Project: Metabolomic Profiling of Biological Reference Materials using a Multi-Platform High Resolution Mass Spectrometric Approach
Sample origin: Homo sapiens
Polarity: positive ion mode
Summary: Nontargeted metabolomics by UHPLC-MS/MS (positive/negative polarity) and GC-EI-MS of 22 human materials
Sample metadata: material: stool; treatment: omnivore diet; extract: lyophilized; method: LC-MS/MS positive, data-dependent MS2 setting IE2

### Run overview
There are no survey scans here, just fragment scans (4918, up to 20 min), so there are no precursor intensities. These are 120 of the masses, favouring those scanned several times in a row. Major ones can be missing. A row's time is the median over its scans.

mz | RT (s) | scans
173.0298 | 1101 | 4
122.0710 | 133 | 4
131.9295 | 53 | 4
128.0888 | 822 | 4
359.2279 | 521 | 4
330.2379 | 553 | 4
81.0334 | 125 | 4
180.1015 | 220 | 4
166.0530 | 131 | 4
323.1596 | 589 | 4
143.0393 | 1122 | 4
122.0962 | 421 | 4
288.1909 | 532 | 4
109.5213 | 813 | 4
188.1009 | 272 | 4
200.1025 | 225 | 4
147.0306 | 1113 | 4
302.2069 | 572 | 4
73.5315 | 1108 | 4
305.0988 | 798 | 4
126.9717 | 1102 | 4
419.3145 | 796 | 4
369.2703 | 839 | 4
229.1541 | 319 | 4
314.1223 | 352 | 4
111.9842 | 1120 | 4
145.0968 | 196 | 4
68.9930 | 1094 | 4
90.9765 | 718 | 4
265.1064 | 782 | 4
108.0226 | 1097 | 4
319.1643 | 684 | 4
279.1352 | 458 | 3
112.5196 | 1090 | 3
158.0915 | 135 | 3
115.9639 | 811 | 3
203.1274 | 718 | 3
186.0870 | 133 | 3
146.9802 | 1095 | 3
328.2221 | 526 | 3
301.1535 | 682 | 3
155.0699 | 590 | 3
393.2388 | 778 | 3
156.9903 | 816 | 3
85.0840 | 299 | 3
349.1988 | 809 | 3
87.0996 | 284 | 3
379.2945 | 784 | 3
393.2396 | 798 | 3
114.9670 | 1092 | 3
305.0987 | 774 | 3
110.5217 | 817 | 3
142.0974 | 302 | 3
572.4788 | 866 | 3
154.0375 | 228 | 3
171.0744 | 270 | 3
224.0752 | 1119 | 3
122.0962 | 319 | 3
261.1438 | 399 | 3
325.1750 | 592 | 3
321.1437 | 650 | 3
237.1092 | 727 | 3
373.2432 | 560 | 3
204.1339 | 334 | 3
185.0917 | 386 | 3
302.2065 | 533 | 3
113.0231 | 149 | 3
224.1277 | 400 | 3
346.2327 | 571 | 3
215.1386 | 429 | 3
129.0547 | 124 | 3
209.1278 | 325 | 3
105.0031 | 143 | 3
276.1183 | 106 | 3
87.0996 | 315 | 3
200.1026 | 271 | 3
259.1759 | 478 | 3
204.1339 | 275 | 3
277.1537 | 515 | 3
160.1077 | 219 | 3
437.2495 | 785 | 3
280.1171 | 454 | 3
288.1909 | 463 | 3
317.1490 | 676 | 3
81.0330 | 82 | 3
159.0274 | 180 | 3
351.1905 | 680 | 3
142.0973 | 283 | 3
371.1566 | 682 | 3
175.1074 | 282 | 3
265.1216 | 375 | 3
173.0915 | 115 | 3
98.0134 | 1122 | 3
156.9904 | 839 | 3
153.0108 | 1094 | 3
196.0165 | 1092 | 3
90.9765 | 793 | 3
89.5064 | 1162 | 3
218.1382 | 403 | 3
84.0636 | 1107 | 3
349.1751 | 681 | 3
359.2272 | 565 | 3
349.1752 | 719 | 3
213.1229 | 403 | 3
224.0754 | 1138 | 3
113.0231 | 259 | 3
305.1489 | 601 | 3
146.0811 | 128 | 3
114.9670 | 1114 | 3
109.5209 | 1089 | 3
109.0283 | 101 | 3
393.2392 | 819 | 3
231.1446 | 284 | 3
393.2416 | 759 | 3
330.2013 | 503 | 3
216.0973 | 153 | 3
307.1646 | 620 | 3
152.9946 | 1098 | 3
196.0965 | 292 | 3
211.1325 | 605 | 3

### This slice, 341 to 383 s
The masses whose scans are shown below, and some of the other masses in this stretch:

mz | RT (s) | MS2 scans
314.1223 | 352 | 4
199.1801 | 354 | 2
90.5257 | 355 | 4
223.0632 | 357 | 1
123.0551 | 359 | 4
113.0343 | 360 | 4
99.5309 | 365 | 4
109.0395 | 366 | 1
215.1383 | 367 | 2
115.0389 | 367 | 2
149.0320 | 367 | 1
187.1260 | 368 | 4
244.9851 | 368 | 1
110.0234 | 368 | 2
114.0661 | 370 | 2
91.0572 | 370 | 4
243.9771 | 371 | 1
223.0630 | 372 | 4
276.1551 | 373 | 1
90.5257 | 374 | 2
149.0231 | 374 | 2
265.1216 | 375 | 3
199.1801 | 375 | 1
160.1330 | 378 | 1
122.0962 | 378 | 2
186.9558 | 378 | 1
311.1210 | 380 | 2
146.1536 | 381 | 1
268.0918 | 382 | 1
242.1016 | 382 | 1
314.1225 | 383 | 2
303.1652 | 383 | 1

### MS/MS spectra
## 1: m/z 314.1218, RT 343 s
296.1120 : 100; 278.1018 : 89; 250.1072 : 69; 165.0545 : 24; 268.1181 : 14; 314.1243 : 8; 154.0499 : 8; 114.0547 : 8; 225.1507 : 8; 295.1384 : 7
Ion C14H20NO7+, likely [M+H]+ of C14H19NO7; structure open.
Peak assignments:
  314.1243 = C14H20NO7+ (precursor)
  296.1120 = C14H18NO6+
  278.1018 = C14H16NO5+
  268.1181 = C13H18NO5+
  250.1072 = C13H16NO4+
  165.0545 = C9H9O3+
  154.0499 = C7H8NO3+
  114.0547 = C5H8NO2+
Structure candidates for C14H19NO7 [M+H]+, most likely first:
  O=C(O)C(Cc1ccc(O)cc1)NCC1(O)OCC(O)C1O (in silico) 0.10
  O=C(O)C(Cc1ccc(O)cc1)NCC(=O)C(O)C(O)CO (in silico) 0.07
  not listed 0.83

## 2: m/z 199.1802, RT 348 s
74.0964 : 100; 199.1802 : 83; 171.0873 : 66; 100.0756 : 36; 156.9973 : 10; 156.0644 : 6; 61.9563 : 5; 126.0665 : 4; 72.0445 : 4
Ion C11H23N2O+, likely [M+H]+ of C11H22N2O; structure open.
Peak assignments:
  199.1802 = C11H23N2O+ (precursor)
  100.0756 = C5H10NO+
  74.0964 = C4H12N+
  72.0445 = C3H6NO+
Structure candidates for C11H22N2O [M+H]+, most likely first:
  3-cyclohexyl-1,1-diethylurea, CCN(CC)C(=O)NC1CCCCC1 0.20
  3-(cyclopentylmethyl)-1,1-diethylurea, CCN(CC)C(=O)NCC1CCCC1 0.04
  not listed 0.76

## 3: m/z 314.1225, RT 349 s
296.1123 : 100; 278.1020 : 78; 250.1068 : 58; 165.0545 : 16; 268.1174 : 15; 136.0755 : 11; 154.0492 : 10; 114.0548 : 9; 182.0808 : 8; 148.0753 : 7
Ion C14H20NO7+, likely [M+H]+ of C14H19NO7; structure open.
Peak assignments:
  296.1123 = C14H18NO6+
  278.1020 = C14H16NO5+
  268.1174 = C13H18NO5+
  250.1068 = C13H16NO4+
  182.0808 = C9H12NO3+
  165.0545 = C9H9O3+
  154.0492 = C7H8NO3+
  148.0753 = C9H10NO+
  136.0755 = C8H10NO+
  114.0548 = C5H8NO2+
Structure candidates for C14H19NO7 [M+H]+, most likely first:
  O=C(O)C(Cc1ccc(O)cc1)NCC1(O)OCC(O)C1O (in silico) 0.10
  O=C(O)C(Cc1ccc(O)cc1)NCC(=O)C(O)C(O)CO (in silico) 0.07
  not listed 0.83

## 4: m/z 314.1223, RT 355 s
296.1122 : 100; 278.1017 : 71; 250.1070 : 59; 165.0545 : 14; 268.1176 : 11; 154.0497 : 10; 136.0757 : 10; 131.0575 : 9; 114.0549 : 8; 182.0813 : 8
Ion C14H20NO7+, likely [M+H]+ of C14H19NO7; structure open.
Peak assignments:
  296.1122 = C14H18NO6+
  278.1017 = C14H16NO5+
  268.1176 = C13H18NO5+
  250.1070 = C13H16NO4+
  182.0813 = C9H12NO3+
  165.0545 = C9H9O3+
  154.0497 = C7H8NO3+
  136.0757 = C8H10NO+
  114.0549 = C5H8NO2+
Structure candidates for C14H19NO7 [M+H]+, most likely first:
  O=C(O)C(Cc1ccc(O)cc1)NCC1(O)OCC(O)C1O (in silico) 0.10
  O=C(O)C(Cc1ccc(O)cc1)NCC(=O)C(O)C(O)CO (in silico) 0.07
  not listed 0.83

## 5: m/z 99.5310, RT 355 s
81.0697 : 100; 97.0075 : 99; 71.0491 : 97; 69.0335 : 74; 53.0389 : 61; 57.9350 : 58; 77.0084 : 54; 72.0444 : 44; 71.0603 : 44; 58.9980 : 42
No formula scored well. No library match.

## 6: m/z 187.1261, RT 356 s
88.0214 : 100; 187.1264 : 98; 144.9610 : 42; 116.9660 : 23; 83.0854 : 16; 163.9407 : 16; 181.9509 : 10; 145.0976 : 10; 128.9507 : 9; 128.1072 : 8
Tentatively 3-cyclohexyl-1,1-dimethylthiourea, CN(C)C(=S)NC1CCCCC1 (C9H18N2S, [M+H]+). A better scan would help confirm this.
Peak assignments:
  187.1264 = C9H19N2S+ (precursor)
  88.0214 = C3H6NS+
  83.0854 = C6H11+
Structure candidates for C9H18N2S [M+H]+, most likely first:
  3-cyclohexyl-1,1-dimethylthiourea, CN(C)C(=S)NC1CCCCC1 0.69
  not listed 0.31

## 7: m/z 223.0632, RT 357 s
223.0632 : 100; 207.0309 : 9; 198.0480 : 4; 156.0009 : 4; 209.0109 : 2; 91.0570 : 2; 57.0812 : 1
Likely siloxane background ion.

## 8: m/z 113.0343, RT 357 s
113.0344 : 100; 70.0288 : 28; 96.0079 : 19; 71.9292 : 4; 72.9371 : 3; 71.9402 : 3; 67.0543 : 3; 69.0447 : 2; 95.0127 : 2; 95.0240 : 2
Ion C4H5N2O2+, likely [M+H]+ of C4H4N2O2; structure open.
Peak assignments:
  113.0344 = C4H5N2O2+ (precursor)
  96.0079 = C4H2NO2+
  95.0240 = C4H3N2O+
  70.0288 = C3H4NO+
  69.0447 = C3H5N2+
Structure candidates for C4H4N2O2 [M+H]+, most likely first:
  Uracil, O=c1cc[nH]c(=O)[nH]1 0.49
  not listed 0.51

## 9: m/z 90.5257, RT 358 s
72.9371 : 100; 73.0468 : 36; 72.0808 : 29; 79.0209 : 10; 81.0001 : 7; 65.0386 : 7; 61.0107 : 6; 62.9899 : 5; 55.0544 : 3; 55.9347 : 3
No formula scored well. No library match.

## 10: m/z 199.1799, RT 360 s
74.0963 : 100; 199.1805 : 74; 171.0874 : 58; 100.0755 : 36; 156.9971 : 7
Ion C11H23N2O+, likely [M+H]+ of C11H22N2O; structure open.
Peak assignments:
  199.1805 = C11H23N2O+ (precursor)
  100.0755 = C5H10NO+
  74.0963 = C4H12N+
Structure candidates for C11H22N2O [M+H]+, most likely first:
  3-cyclohexyl-1,1-diethylurea, CCN(CC)C(=O)NC1CCCCC1 0.20
  3-(cyclopentylmethyl)-1,1-diethylurea, CCN(CC)C(=O)NCC1CCCC1 0.04
  not listed 0.76

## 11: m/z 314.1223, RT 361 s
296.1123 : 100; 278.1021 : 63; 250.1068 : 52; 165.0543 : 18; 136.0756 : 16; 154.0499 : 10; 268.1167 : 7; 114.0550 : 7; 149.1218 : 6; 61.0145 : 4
Ion C14H20NO7+, likely [M+H]+ of C14H19NO7; structure open.
Peak assignments:
  296.1123 = C14H18NO6+
  278.1021 = C14H16NO5+
  268.1167 = C13H18NO5+
  250.1068 = C13H16NO4+
  165.0543 = C9H9O3+
  154.0499 = C7H8NO3+
  136.0756 = C8H10NO+
  114.0550 = C5H8NO2+
Structure candidates for C14H19NO7 [M+H]+, most likely first:
  O=C(O)C(Cc1ccc(O)cc1)NCC1(O)OCC(O)C1O (in silico) 0.10
  O=C(O)C(Cc1ccc(O)cc1)NCC(=O)C(O)C(O)CO (in silico) 0.07
  not listed 0.83

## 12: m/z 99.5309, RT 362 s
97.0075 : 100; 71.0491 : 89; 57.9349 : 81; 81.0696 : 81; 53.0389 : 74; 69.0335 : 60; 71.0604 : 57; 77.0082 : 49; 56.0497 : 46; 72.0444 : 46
No formula scored well. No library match.

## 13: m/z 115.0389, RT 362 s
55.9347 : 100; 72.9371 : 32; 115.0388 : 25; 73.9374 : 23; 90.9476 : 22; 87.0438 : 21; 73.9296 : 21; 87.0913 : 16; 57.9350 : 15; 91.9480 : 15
Composition C5H7O3+; not identified further. A better scan would help confirm this. Much of the strong signal is not assigned to this ion.

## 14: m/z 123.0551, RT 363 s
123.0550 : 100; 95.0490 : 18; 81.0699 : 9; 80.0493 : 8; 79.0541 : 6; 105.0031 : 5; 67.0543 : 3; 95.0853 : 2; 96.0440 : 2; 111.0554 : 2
Composition C6H7N2O+; not identified further.

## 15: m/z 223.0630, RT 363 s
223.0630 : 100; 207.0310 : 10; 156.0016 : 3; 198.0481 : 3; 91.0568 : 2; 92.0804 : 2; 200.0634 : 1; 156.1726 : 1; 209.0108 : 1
Likely siloxane background ion.

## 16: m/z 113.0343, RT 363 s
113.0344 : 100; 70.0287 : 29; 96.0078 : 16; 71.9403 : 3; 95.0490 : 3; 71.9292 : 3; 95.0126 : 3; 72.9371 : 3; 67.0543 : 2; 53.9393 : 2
Tentatively Uracil, O=c1cc[nH]c(=O)[nH]1 (C4H4N2O2, [M+H]+).
Peak assignments:
  113.0344 = C4H5N2O2+ (precursor)
  96.0078 = C4H2NO2+
  70.0287 = C3H4NO+
Structure candidates for C4H4N2O2 [M+H]+, most likely first:
  Uracil, O=c1cc[nH]c(=O)[nH]1 0.62
  not listed 0.38

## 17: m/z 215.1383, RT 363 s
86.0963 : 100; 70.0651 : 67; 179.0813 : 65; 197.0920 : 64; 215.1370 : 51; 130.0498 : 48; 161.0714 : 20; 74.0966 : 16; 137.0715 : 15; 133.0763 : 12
Best ion formula, uncertain: C10H19N2O3+.
Peak assignments:
  215.1370 = C10H19N2O3+ (precursor)
  137.0715 = C7H9N2O+
  133.0763 = C8H9N2+
  130.0498 = C5H8NO3+
  86.0963 = C5H12N+
  74.0966 = C4H12N+
  70.0651 = C4H8N+

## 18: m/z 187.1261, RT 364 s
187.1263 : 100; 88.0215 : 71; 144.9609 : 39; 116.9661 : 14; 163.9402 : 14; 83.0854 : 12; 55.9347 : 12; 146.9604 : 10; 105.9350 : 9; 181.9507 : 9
Best ion formula, uncertain: C9H19N2S+. A better scan would help confirm this.

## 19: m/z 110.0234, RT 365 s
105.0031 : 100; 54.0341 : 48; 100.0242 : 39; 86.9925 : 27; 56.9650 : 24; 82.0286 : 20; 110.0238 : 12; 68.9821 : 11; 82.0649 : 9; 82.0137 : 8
Mass differences fit CO to 82.0286. Fragments with one fitting formula: 82.0286 C4H4NO+, 54.0341 C3H4N+. No formula scored well. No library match.

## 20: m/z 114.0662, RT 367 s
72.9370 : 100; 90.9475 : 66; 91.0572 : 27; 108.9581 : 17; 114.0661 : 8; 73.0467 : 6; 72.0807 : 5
Best ion formula, uncertain: C4H8N3O+. This spectrum alone may not be enough to confirm it. Much of the strong signal is not assigned to this ion.

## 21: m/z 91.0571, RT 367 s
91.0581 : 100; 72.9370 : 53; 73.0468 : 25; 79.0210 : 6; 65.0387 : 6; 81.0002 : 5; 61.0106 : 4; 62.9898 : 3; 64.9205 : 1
Mass differences fit H2O to 73.0468. No formula scored well. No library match.

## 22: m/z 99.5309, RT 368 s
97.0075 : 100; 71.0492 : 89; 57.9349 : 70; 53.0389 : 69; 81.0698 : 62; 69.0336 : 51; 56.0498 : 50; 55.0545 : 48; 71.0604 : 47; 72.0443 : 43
No formula scored well. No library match.

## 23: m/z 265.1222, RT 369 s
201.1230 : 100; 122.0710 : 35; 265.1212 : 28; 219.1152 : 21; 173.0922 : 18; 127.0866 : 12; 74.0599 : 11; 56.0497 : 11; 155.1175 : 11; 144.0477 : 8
Ion C10H21N2O4S+, likely [M+H]+ of C10H20N2O4S; structure open.
Peak assignments:
  265.1212 = C10H21N2O4S+ (precursor)
  219.1152 = C9H19N2O2S+
  201.1230 = C9H17N2O3+
  173.0922 = C7H13N2O3+
  155.1175 = C8H15N2O+
  144.0477 = C6H10NOS+
  127.0866 = C6H11N2O+
  74.0599 = C3H8NO+
  56.0497 = C3H6N+
Structure candidates for C10H20N2O4S [M+H]+, most likely first:
  CC(C)C(NC(=O)C(N)CCS(C)=O)C(=O)O (in silico) 0.19
  not listed 0.81

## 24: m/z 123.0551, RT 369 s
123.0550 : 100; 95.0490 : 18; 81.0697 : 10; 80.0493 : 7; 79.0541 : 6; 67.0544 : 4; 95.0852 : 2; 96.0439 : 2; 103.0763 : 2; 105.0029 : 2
Composition C6H7N2O+; not identified further.

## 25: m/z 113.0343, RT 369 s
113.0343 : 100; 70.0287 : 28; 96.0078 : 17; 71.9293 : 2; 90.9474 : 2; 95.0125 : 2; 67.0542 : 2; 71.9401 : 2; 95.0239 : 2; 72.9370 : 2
Neutral formula C4H4N2O2 ([M+H]+); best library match Uracil, SMILES O=c1cc[nH]c(=O)[nH]1.
Peak assignments:
  113.0343 = C4H5N2O2+ (precursor)
  96.0078 = C4H2NO2+
  95.0239 = C4H3N2O+
  70.0287 = C3H4NO+

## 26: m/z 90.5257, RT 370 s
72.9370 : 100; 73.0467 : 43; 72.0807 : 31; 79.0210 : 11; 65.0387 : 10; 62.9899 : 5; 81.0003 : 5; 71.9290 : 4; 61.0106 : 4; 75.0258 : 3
No formula scored well. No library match.

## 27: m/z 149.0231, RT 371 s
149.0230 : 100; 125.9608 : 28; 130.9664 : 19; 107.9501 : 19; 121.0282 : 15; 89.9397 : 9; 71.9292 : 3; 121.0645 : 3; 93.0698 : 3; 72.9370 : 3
Likely inorganic or metal-containing ion.

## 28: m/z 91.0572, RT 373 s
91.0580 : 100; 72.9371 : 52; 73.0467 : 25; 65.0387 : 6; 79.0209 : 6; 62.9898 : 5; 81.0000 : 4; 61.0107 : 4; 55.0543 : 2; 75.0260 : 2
Mass differences fit H2O to 73.0467. No formula scored well. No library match.

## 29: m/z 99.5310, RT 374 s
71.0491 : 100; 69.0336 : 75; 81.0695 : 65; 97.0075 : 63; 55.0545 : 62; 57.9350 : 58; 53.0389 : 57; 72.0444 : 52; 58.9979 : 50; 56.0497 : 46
No formula scored well. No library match.

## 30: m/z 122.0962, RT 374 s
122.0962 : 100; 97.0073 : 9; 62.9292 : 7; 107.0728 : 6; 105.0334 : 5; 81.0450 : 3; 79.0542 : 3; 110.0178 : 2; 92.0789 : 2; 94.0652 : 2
Ion C8H12N+, likely [M+H]+ of C8H11N; structure open.

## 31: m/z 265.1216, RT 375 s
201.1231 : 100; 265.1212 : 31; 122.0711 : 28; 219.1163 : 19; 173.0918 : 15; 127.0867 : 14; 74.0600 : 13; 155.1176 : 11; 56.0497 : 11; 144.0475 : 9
Ion C10H21N2O4S+, likely [M+H]+ of C10H20N2O4S; structure open. Likely class: Carboxylic acids and derivatives.
Peak assignments:
  265.1212 = C10H21N2O4S+ (precursor)
  219.1163 = C9H19N2O2S+
  201.1231 = C9H17N2O3+
  173.0918 = C7H13N2O3+
  155.1176 = C8H15N2O+
  144.0475 = C6H10NOS+
  127.0867 = C6H11N2O+
  74.0600 = C3H8NO+
  56.0497 = C3H6N+
Structure candidates for C10H20N2O4S [M+H]+, most likely first:
  CC(C)C(NC(=O)C(N)CCS(C)=O)C(=O)O (in silico) 0.19
  not listed 0.81

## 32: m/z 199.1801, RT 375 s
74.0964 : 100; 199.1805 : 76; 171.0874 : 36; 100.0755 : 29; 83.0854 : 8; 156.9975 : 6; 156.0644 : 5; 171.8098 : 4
Ion C11H23N2O+, likely [M+H]+ of C11H22N2O; structure open. Likely class: Organic carbonic acids and derivatives.
Peak assignments:
  199.1805 = C11H23N2O+ (precursor)
  100.0755 = C5H10NO+
  83.0854 = C6H11+
  74.0964 = C4H12N+
Structure candidates for C11H22N2O [M+H]+, most likely first:
  3-cyclohexyl-1,1-diethylurea, CCN(CC)C(=O)NC1CCCCC1 0.20
  3-(cyclopentylmethyl)-1,1-diethylurea, CCN(CC)C(=O)NCC1CCCC1 0.04
  not listed 0.76

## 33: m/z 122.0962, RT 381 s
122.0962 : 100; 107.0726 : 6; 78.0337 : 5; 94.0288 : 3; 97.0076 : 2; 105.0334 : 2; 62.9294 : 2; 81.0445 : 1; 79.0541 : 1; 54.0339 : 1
Ion C8H12N+, likely [M+H]+ of C8H11N; structure open.
Peak assignments:
  122.0962 = C8H12N+ (precursor)
  107.0726 = C7H9N+•
  79.0541 = C6H7+
  78.0337 = C5H4N+
  54.0339 = C3H4N+
Structure candidates for C8H11N [M+H]+, most likely first:
  3,5-Xylidine, Cc1cc(C)cc(N)c1 0.12
  2,6-Xylidine, Cc1cccc(C)c1N 0.08
  N,N-Dimethylaniline, CN(C)c1ccccc1 0.08
  2,5-Xylidine, Cc1ccc(C)c(N)c1 0.05
  3,4-Dimethylaniline, Cc1ccc(N)cc1C 0.04
  not listed 0.63

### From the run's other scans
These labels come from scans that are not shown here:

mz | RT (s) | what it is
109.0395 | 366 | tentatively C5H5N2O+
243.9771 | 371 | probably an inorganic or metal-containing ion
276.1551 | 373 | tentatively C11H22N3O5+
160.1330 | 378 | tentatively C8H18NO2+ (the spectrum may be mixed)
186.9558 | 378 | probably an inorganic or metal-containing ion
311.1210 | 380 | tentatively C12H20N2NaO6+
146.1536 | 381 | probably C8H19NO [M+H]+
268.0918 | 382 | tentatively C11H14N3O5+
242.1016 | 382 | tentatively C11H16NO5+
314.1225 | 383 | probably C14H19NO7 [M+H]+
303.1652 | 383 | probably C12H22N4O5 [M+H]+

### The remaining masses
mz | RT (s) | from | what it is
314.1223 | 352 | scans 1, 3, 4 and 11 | probably C14H19NO7 [M+H]+
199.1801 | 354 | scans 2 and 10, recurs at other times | probably C11H22N2O [M+H]+ (perhaps background, or a peak's tail)
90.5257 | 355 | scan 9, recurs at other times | no label (perhaps background, or a peak's tail)
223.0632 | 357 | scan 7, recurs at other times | probably a siloxane background ion (perhaps background, or a peak's tail)
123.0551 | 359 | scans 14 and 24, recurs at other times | probably C6H7N2O+ (perhaps background, or a peak's tail)
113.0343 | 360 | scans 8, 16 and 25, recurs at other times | putatively Uracil, C4H4N2O2 [M+H]+ (perhaps background, or a peak's tail)
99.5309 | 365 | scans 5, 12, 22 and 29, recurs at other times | no label (perhaps background, or a peak's tail)
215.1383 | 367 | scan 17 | tentatively C10H19N2O3+
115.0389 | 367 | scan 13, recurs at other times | probably C5H7O3+ (the spectrum may be mixed) (perhaps background, or a peak's tail)
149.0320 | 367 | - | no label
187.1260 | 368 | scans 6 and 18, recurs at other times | tentatively 3-cyclohexyl-1,1-dimethylthiourea, C9H18N2S [M+H]+ (perhaps background, or a peak's tail)
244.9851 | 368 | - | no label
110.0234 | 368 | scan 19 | no label
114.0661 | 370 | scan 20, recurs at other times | tentatively C4H8N3O+ (the spectrum may be mixed) (perhaps background, or a peak's tail)
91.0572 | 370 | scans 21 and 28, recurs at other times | no label (perhaps background, or a peak's tail)
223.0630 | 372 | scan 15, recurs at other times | probably a siloxane background ion (perhaps background, or a peak's tail)
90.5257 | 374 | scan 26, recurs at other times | no label (perhaps background, or a peak's tail)
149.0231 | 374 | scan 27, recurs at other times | probably an inorganic or metal-containing ion (perhaps background, or a peak's tail)
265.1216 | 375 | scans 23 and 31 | probably C10H20N2O4S [M+H]+
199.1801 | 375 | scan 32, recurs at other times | probably C11H22N2O [M+H]+ (perhaps background, or a peak's tail)
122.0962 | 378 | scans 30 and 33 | probably C8H11N [M+H]+